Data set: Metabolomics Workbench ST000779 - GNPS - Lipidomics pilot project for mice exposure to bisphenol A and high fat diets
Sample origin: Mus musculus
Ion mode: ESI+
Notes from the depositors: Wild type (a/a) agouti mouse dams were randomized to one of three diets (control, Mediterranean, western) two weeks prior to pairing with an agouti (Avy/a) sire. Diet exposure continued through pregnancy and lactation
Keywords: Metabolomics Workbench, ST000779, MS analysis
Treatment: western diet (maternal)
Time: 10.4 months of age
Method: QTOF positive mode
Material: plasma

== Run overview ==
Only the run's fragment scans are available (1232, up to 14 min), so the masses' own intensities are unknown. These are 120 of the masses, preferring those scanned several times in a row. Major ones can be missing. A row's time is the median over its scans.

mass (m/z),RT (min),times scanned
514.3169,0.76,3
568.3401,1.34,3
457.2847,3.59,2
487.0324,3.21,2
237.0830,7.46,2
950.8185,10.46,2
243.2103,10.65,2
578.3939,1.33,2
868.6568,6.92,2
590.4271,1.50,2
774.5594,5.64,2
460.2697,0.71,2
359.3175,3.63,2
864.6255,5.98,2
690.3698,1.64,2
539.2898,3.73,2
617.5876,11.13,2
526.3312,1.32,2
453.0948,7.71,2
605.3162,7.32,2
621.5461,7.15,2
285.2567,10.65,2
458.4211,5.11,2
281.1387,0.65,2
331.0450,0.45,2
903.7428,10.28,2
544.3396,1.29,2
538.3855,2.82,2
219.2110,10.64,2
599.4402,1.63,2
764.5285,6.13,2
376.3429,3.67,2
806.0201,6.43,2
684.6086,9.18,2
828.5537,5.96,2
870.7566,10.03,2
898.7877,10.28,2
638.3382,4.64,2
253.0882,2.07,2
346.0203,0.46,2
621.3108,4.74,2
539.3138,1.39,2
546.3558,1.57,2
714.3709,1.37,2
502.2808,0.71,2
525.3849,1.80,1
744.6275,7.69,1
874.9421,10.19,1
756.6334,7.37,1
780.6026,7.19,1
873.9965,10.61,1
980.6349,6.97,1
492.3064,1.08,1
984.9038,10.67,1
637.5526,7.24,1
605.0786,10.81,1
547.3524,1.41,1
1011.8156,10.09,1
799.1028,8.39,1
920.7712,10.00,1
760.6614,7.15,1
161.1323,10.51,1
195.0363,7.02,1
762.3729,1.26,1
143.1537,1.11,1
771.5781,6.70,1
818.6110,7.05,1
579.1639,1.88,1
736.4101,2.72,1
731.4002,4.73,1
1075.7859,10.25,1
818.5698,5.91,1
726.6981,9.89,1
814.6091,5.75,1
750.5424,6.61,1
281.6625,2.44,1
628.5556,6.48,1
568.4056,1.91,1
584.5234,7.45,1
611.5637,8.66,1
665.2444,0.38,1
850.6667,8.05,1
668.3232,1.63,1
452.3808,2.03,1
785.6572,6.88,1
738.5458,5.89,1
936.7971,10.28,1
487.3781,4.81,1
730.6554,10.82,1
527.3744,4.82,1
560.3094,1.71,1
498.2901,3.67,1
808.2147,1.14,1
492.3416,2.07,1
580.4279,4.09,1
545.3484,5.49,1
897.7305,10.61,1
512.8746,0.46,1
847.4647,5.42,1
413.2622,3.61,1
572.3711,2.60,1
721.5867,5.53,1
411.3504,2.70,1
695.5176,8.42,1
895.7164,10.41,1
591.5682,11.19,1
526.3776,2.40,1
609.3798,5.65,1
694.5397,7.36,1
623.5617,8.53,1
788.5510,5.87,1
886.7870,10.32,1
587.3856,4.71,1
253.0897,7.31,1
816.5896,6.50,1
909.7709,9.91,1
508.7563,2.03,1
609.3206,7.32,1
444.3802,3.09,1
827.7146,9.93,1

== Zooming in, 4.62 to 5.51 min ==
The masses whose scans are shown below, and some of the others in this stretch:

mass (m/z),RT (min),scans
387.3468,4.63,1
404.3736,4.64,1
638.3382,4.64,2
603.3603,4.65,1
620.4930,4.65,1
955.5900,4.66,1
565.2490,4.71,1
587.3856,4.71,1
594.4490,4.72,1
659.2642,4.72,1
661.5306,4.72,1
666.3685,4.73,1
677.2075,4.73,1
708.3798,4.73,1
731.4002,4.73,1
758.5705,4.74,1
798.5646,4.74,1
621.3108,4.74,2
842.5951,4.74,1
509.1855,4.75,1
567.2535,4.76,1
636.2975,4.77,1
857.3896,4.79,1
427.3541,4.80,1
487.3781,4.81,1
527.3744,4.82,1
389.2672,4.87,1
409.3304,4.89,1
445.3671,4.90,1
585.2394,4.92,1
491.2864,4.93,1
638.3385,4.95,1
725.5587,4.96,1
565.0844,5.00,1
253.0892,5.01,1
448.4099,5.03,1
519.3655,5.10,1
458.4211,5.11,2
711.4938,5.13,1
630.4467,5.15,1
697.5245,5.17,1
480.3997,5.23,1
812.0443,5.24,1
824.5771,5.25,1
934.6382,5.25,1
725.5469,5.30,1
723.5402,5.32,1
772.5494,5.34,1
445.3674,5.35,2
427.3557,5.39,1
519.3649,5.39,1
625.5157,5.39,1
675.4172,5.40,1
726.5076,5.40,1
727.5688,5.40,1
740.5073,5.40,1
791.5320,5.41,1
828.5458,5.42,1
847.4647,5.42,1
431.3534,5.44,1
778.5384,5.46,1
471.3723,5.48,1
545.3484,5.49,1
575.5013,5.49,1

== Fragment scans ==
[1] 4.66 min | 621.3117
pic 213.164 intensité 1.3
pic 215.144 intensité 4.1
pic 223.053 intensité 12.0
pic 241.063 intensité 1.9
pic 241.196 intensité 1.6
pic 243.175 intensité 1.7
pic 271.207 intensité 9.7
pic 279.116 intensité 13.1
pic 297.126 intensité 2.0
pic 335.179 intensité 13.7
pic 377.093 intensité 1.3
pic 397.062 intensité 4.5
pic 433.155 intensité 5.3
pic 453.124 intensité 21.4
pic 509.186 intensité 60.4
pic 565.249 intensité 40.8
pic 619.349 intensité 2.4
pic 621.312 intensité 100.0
Ion C33H51O7P2+, likely [M+H]+ of C33H50O7P2; structure open. Confidence 0.95. Likely class: Benzene and substituted derivatives.
Peaks:
- 215.144: C15H19O+
- 223.053: C11H12O3P+
- 271.207: C19H27O+
- 279.116: C15H20O3P+
- 397.062: C17H19O7P2+
- 433.155: C19H31O7P2+ (loss of C14H20)
- 453.124: C21H27O7P2+ (loss of C12H24)
- 509.186: C25H35O7P2+ (loss of C8H16)
- 565.249: C29H43O7P2+ (loss of C4H8)
- 621.312: precursor

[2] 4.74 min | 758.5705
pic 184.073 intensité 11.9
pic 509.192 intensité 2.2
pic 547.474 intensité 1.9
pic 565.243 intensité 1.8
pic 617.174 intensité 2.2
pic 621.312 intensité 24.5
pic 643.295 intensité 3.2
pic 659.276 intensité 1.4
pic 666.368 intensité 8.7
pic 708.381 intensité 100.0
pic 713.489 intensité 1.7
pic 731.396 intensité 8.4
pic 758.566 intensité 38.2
The ion is C42H81NO8P+. Some main peaks are unassigned, so the spectrum may be mixed.

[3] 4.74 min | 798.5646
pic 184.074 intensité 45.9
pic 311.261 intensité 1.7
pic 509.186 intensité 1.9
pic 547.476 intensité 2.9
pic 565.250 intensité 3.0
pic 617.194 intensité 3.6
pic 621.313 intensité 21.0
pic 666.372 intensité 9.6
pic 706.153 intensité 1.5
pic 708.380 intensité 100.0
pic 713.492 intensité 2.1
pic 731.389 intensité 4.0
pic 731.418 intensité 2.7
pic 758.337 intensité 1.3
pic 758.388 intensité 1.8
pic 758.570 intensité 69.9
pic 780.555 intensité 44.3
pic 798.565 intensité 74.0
Ion formula probably C44H81NO9P+. Confidence 0.73. Likely class: Glycerophospholipids.
Peaks:
- 184.074: C5H15NO4P+
- 780.555: C44H79NO8P+ (loss of H2O)
- 798.565: precursor

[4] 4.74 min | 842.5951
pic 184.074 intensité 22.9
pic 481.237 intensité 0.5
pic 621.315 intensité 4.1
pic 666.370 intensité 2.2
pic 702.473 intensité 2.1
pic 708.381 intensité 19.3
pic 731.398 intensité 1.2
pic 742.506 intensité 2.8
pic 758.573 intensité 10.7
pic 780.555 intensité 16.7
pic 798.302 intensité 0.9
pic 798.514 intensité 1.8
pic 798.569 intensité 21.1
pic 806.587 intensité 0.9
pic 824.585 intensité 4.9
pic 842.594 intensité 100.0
Ion formula probably C46H85NO10P+. Confidence 0.55.
Peaks:
- 184.074: C5H15NO4P+
- 702.473: C37H69NO9P+ (loss of C9H16O)
- 742.506: C40H73NO9P+ (loss of C6H12O)
- 758.573: C42H81NO8P+ (loss of C4H4O2)
- 780.555: C44H79NO8P+ (loss of C2H6O2)
- 798.569: C44H81NO9P+ (loss of C2H4O)
- 824.585: C46H83NO9P+ (loss of H2O)
- 842.594: precursor

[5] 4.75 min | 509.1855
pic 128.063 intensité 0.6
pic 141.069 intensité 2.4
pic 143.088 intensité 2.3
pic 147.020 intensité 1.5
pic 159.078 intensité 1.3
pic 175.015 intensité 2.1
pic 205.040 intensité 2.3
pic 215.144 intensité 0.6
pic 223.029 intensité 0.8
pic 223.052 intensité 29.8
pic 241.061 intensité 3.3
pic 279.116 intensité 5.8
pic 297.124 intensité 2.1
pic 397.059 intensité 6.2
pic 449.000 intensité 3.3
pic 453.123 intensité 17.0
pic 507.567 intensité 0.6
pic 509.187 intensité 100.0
Reads as metal adduct ion. Confidence 0.66.

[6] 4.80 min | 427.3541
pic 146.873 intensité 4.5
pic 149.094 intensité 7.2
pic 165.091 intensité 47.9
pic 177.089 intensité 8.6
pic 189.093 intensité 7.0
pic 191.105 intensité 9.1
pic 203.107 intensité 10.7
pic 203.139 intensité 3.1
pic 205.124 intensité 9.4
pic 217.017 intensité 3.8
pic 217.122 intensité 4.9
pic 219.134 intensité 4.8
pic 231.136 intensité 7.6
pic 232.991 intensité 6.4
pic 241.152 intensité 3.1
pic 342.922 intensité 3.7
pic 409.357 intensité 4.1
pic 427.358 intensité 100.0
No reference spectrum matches. Formula candidates: C24H47N2O4+ 0.43.

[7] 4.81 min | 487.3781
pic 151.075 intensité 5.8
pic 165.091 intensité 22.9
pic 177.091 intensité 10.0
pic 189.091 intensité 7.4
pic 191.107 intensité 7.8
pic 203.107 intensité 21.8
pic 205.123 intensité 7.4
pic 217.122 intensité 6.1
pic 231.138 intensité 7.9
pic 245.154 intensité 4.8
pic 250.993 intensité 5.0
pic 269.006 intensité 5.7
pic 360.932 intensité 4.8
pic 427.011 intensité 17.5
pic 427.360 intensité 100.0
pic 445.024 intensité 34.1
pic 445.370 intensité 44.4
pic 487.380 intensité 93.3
Ion formula probably C31H51O4+. Confidence 0.88. Likely class: Prenol lipids.
Peaks:
- 151.075: C9H11O2+
- 165.091: C10H13O2+
- 177.091: C11H13O2+
- 189.091: C12H13O2+
- 191.107: C12H15O2+
- 203.107: C13H15O2+
- 205.123: C13H17O2+
- 217.122: C14H17O2+
- 231.138: C15H19O2+
- 245.154: C16H21O2+
- 427.360: C29H47O2+ (loss of C2H4O2)
- 445.370: C29H49O3+ (loss of C2H2O)
- 487.380: precursor

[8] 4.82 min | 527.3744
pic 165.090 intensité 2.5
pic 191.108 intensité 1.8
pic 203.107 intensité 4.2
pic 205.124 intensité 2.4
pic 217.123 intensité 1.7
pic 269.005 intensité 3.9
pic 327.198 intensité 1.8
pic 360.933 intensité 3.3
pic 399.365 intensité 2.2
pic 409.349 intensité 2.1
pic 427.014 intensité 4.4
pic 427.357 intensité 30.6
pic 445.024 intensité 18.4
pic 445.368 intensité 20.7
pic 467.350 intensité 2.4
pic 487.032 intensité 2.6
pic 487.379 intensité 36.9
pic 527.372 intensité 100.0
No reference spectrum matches. Formula candidates: C33H51O5+ 0.52. If C33H51O5+: fragments: 467.350 C31H47O3+, 445.368 C29H49O3+, 427.357 C29H47O2+, 409.349 C29H45O+, 399.365 C28H47O+, 327.198 C21H27O3+, 217.123 C14H17O2+, 205.124 C13H17O2+, 203.107 C13H15O2+, 191.108 C12H15O2+.

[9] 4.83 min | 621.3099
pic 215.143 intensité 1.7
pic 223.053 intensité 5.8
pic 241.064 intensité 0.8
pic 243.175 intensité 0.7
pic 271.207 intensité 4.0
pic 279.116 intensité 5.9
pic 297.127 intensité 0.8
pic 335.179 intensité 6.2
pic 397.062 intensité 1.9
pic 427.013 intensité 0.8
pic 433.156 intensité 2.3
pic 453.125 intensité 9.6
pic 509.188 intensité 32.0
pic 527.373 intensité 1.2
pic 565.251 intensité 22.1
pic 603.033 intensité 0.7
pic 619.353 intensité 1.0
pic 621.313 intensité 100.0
Ion C33H51O7P2+, likely [M+H]+ of C33H50O7P2; structure open. Confidence 0.93. Likely class: Benzene and substituted derivatives.
Peaks:
- 215.143: C15H19O+
- 223.053: C11H12O3P+
- 271.207: C19H27O+
- 279.116: C15H20O3P+
- 397.062: C17H19O7P2+
- 433.156: C19H31O7P2+ (loss of C14H20)
- 453.125: C21H27O7P2+ (loss of C12H24)
- 509.188: C25H35O7P2+ (loss of C8H16)
- 565.251: C29H43O7P2+ (loss of C4H8)
- 621.313: precursor

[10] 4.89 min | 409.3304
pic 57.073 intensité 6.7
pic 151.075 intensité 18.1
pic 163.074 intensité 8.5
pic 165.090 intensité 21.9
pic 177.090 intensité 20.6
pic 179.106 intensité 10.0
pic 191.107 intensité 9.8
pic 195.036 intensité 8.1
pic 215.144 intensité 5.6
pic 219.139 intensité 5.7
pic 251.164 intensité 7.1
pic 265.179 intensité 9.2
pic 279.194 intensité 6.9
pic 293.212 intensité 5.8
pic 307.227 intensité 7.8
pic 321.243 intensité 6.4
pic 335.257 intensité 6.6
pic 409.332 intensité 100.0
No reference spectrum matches. Formula: undetermined.

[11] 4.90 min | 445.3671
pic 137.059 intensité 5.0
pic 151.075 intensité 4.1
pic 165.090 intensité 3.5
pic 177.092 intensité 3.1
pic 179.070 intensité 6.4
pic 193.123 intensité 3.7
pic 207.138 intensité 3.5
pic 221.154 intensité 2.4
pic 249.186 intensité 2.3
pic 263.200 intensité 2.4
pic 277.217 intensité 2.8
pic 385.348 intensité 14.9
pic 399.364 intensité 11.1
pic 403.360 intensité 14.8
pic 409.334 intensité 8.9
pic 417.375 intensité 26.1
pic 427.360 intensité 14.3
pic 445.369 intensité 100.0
The ion is C29H49O3+. Confidence 0.97. Likely class: Prenol lipids.
Peaks:
- 137.059: C8H9O2+
- 151.075: C9H11O2+
- 165.090: C10H13O2+
- 177.092: C11H13O2+
- 179.070: C10H11O3+
- 193.123: C12H17O2+
- 207.138: C13H19O2+
- 221.154: C14H21O2+
- 249.186: C16H25O2+ (loss of C13H24O)
- 263.200: C17H27O2+ (loss of C12H22O)
- 277.217: C18H29O2+ (loss of C11H20O)
- 385.348: C27H45O+ (loss of C2H4O2)
- 399.364: C28H47O+ (loss of CH2O2)
- 403.360: C27H47O2+ (loss of C2H2O)
- 417.375: C28H49O2+ (loss of CO)
- 427.360: C29H47O2+ (loss of H2O)
- 445.369: precursor

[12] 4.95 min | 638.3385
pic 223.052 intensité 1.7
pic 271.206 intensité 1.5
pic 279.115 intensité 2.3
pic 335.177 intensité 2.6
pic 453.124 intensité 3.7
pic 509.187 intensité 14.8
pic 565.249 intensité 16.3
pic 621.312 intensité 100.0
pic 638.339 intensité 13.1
Ion formula probably C33H54NO7P2+. Confidence 0.59.
Peaks:
- 509.187: C25H35O7P2+ (loss of C8H19N)
- 565.249: C29H43O7P2+ (loss of C4H11N)
- 621.312: C33H51O7P2+ (loss of NH3)
- 638.339: precursor
Candidates for C33H50O7P2 [M+NH4]+, with the chance of each:
- CC(C)(C)c1ccc(OP2OCC3(CO2)COP(=O)(Oc2ccc(C(C)(C)C)cc2C(C)(C)C)OC3)c(C(C)(C)C)c1, p=39%
- none of these, p=61%

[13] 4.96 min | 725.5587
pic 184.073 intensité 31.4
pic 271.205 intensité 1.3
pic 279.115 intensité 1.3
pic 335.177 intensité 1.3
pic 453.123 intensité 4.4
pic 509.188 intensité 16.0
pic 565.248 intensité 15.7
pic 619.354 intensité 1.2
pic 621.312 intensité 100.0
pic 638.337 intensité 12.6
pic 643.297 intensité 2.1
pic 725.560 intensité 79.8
Ion formula probably C41H78N2O6P+. Some main peaks are unassigned, so the spectrum may be mixed.

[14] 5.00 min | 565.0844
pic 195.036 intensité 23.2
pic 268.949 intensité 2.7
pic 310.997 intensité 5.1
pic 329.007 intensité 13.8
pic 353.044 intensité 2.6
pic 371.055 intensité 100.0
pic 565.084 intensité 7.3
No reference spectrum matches. Formula candidates: C16H27N2O16P2+ 0.16.

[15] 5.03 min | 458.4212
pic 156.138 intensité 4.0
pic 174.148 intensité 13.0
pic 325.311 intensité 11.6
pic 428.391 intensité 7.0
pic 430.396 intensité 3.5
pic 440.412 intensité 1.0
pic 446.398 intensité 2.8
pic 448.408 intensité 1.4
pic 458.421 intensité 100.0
Ion formula probably C27H56NO4+. Confidence 0.65.
Peaks:
- 156.138: C9H18NO+
- 174.148: C9H20NO2+
- 325.311: C21H41O2+ (loss of C6H15NO2)
- 440.412: C27H54NO3+ (loss of H2O)
- 458.421: precursor

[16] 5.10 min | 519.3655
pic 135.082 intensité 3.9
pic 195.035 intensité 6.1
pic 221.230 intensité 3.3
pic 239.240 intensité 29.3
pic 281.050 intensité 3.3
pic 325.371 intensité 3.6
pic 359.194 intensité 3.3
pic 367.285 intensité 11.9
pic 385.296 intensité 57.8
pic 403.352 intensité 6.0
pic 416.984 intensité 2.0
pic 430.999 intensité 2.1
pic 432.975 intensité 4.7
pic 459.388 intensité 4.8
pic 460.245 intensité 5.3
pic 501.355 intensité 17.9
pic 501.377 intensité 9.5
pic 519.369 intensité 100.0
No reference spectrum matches. Formula: undetermined. Precursor loses H2O to 501.355. Small ions: 135.082 C9H11O+.

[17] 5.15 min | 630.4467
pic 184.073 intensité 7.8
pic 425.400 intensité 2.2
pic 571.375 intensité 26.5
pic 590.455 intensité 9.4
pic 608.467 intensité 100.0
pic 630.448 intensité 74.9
Ion formula probably C32H66NNaO7P+.

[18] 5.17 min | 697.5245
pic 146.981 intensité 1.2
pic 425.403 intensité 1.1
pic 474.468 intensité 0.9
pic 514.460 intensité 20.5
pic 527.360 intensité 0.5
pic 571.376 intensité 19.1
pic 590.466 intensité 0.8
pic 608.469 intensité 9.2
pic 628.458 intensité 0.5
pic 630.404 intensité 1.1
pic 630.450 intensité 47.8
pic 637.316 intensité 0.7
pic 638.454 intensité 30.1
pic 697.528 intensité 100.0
The ion is C37H75N2NaO6P+.

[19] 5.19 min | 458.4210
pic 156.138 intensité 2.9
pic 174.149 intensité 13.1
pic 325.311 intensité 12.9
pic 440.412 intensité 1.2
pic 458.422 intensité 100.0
Ion C27H56NO4+, likely [M+H]+ of C27H55NO4; structure open. Confidence 0.94. Likely class: Fatty Acyls.
Peaks:
- 156.138: C9H18NO+
- 174.149: C9H20NO2+
- 325.311: C21H41O2+ (loss of C6H15NO2)
- 440.412: C27H54NO3+ (loss of H2O)
- 458.422: precursor
Candidates for C27H55NO4 [M+H]+, with the chance of each:
- CCCCCCCCCCCCCCCCCC(=O)OC(C)CN(CC(C)O)CC(C)O (in silico), p=10%
- none of these, p=90%

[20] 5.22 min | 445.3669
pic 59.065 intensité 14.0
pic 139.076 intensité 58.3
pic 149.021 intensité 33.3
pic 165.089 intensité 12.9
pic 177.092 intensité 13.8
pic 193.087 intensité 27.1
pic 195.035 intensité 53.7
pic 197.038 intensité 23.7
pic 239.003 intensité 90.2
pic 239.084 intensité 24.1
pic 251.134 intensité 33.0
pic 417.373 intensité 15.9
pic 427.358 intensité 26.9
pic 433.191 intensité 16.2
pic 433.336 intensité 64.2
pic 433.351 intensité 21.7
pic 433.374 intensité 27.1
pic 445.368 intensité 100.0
Ion formula probably C29H49O3+. The call may need more than this one scan.

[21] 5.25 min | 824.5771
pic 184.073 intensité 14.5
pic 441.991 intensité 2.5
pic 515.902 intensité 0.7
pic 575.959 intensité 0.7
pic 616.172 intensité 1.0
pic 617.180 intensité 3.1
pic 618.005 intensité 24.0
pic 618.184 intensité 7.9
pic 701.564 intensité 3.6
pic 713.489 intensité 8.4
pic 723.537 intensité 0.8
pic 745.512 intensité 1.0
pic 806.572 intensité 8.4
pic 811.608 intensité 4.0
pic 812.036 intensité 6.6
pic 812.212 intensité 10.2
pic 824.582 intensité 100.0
Ion formula probably C46H83NO9P+. A better scan would help confirm this.

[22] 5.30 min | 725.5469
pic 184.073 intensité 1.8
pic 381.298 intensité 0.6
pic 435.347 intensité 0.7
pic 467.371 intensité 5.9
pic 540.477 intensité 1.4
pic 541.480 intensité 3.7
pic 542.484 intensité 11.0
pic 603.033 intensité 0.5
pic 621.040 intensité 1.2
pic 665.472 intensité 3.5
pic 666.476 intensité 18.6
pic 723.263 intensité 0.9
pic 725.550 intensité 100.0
Tentatively the lipid SM 34:2;O2 (C39H77N2O6P, [M+Na]+). What was isolated is the M+2 isotope of that ion. Confidence 0.51.

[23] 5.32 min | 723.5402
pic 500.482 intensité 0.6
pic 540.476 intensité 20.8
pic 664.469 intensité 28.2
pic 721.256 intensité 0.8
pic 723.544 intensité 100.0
Tentatively the lipid SM 34:2;O2 (C39H77N2O6P, [M+Na]+). Confidence 0.55.
Peaks:
- 664.469: C36H68NNaO6P+ (loss of C3H9N)
- 723.544: precursor

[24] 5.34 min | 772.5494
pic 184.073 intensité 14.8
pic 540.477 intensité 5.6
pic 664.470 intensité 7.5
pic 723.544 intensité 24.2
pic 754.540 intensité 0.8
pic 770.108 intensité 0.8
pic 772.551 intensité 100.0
Ion formula probably C42H79NO9P+. Confidence 0.64.
Peaks:
- 184.073: C5H15NO4P+
- 772.551: precursor

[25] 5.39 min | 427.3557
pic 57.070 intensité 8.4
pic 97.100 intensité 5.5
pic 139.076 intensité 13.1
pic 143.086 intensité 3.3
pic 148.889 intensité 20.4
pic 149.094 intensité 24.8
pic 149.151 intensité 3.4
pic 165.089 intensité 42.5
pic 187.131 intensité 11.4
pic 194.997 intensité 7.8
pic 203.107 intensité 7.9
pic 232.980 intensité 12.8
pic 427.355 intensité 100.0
Ion formula probably C29H47O2+. The call may need more than this one scan.

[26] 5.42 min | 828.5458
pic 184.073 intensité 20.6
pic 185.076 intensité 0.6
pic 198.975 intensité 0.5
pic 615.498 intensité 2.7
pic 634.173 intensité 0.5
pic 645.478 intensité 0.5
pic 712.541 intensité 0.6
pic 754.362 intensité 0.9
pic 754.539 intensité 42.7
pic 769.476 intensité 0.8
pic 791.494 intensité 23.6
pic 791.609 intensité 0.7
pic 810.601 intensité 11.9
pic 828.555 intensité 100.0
Ion formula probably C46H78NNaO8P+. What was isolated is the M+2 isotope of that ion.

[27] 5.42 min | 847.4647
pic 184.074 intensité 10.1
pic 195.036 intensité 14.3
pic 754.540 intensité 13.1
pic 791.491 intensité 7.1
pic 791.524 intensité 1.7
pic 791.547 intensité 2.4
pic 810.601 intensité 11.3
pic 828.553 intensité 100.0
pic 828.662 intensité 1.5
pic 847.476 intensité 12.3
Ion formula probably C46H74KNaO8P+. Another ion of the same compound would help confirm this. Some main peaks are unassigned, so the spectrum may be mixed.

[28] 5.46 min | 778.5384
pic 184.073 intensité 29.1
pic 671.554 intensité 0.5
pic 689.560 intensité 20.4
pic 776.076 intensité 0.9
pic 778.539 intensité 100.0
Ion C44H77NO8P+, likely [M+H]+ of C44H76NO8P; structure open. Confidence 0.84. Likely class: Glycerophospholipids.
Peaks:
- 184.073: C5H15NO4P+
- 778.539: precursor

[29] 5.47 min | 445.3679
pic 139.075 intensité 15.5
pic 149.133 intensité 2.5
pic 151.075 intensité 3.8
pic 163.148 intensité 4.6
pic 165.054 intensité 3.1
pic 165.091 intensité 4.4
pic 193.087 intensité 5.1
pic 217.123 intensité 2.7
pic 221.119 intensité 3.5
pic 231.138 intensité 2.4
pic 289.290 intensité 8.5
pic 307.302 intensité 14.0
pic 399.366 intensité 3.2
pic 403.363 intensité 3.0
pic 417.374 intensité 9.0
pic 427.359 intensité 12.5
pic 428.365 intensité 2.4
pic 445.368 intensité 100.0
The ion is C29H49O3+. Confidence 0.98.
Peaks:
- 139.075: C8H11O2+
- 149.133: C11H17+
- 163.148: C12H19+
- 165.054: C9H9O3+
- 165.091: C10H13O2+
- 193.087: C11H13O3+
- 217.123: C14H17O2+
- 221.119: C13H17O3+
- 231.138: C15H19O2+
- 289.290: C21H37+ (loss of C8H12O3)
- 307.302: C21H39O+ (loss of C8H10O2)
- 399.366: C28H47O+ (loss of CH2O2)
- 417.374: C28H49O2+ (loss of CO)
- 427.359: C29H47O2+ (loss of H2O)
- 445.368: precursor

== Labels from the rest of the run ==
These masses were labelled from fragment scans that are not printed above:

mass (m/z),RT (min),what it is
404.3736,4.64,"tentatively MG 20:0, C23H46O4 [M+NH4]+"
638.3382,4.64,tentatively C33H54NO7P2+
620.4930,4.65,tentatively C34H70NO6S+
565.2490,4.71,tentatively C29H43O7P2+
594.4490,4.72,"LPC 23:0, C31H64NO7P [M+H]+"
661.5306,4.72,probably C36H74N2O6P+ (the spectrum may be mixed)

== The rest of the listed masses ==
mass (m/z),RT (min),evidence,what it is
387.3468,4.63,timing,probably [M+H]+ of the molecule that gives 404.3736 (tentatively MG 20:0)
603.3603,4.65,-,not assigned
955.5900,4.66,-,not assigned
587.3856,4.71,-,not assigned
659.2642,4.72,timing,probably [M+K]+ of the molecule that gives 621.3108 (C33H50O7P2)
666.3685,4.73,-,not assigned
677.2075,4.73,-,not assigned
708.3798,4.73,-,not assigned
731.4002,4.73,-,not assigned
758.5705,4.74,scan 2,probably C42H81NO8P+ (the spectrum may be mixed)
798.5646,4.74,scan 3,tentatively C44H81NO9P+
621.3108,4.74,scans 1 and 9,probably C33H50O7P2 [M+H]+
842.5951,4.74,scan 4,tentatively C46H85NO10P+
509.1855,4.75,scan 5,probably a metal adduct ion
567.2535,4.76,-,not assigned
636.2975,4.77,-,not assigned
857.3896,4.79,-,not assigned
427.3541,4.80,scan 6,not assigned
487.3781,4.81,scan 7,tentatively C31H51O4+
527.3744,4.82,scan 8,not assigned
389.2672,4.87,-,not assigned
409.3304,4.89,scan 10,not assigned
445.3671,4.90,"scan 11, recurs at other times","C29H49O3+ (perhaps background, or a peak's tail)"
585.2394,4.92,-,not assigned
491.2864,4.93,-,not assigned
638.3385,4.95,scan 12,tentatively C33H54NO7P2+
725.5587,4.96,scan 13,tentatively C41H78N2O6P+ (the spectrum may be mixed)
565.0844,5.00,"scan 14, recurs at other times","not assigned (perhaps background, or a peak's tail)"
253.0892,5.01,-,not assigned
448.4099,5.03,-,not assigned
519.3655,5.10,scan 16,not assigned
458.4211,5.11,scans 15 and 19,probably C27H55NO4 [M+H]+
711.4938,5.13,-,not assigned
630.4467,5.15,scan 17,tentatively C32H66NNaO7P+
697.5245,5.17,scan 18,probably C37H75N2NaO6P+
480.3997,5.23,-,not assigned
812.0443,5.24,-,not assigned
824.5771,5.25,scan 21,tentatively C46H83NO9P+
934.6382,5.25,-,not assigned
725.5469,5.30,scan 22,perhaps an isotope peak of C39H77N2NaO6P+
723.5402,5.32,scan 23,"tentatively SM 34:2;O2, C39H77N2O6P [M+Na]+"
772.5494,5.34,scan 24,tentatively C42H79NO9P+
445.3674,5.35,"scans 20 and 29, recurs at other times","tentatively C29H49O3+ (perhaps background, or a peak's tail)"
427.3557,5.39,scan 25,tentatively C29H47O2+
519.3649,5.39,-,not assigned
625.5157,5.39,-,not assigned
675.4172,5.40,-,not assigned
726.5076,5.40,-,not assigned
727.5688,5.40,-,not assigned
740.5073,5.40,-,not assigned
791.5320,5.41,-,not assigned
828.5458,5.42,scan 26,perhaps an isotope peak of C46H78NNaO8P+
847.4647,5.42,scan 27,tentatively C46H74KNaO8P+ (the spectrum may be mixed)
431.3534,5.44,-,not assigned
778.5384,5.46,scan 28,probably C44H76NO8P [M+H]+
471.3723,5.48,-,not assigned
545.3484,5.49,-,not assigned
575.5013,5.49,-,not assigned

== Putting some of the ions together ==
- At 4.64 min, 2 masses probably come from one molecule, tentatively MG 20:0 (C23H46O4): 404.3736 [M+NH4]+ and 387.3468 [M+H]+.
- At 4.74 min, 2 masses probably come from one molecule, C33H50O7P2: 621.3108 [M+H]+ and 659.2642 [M+K]+.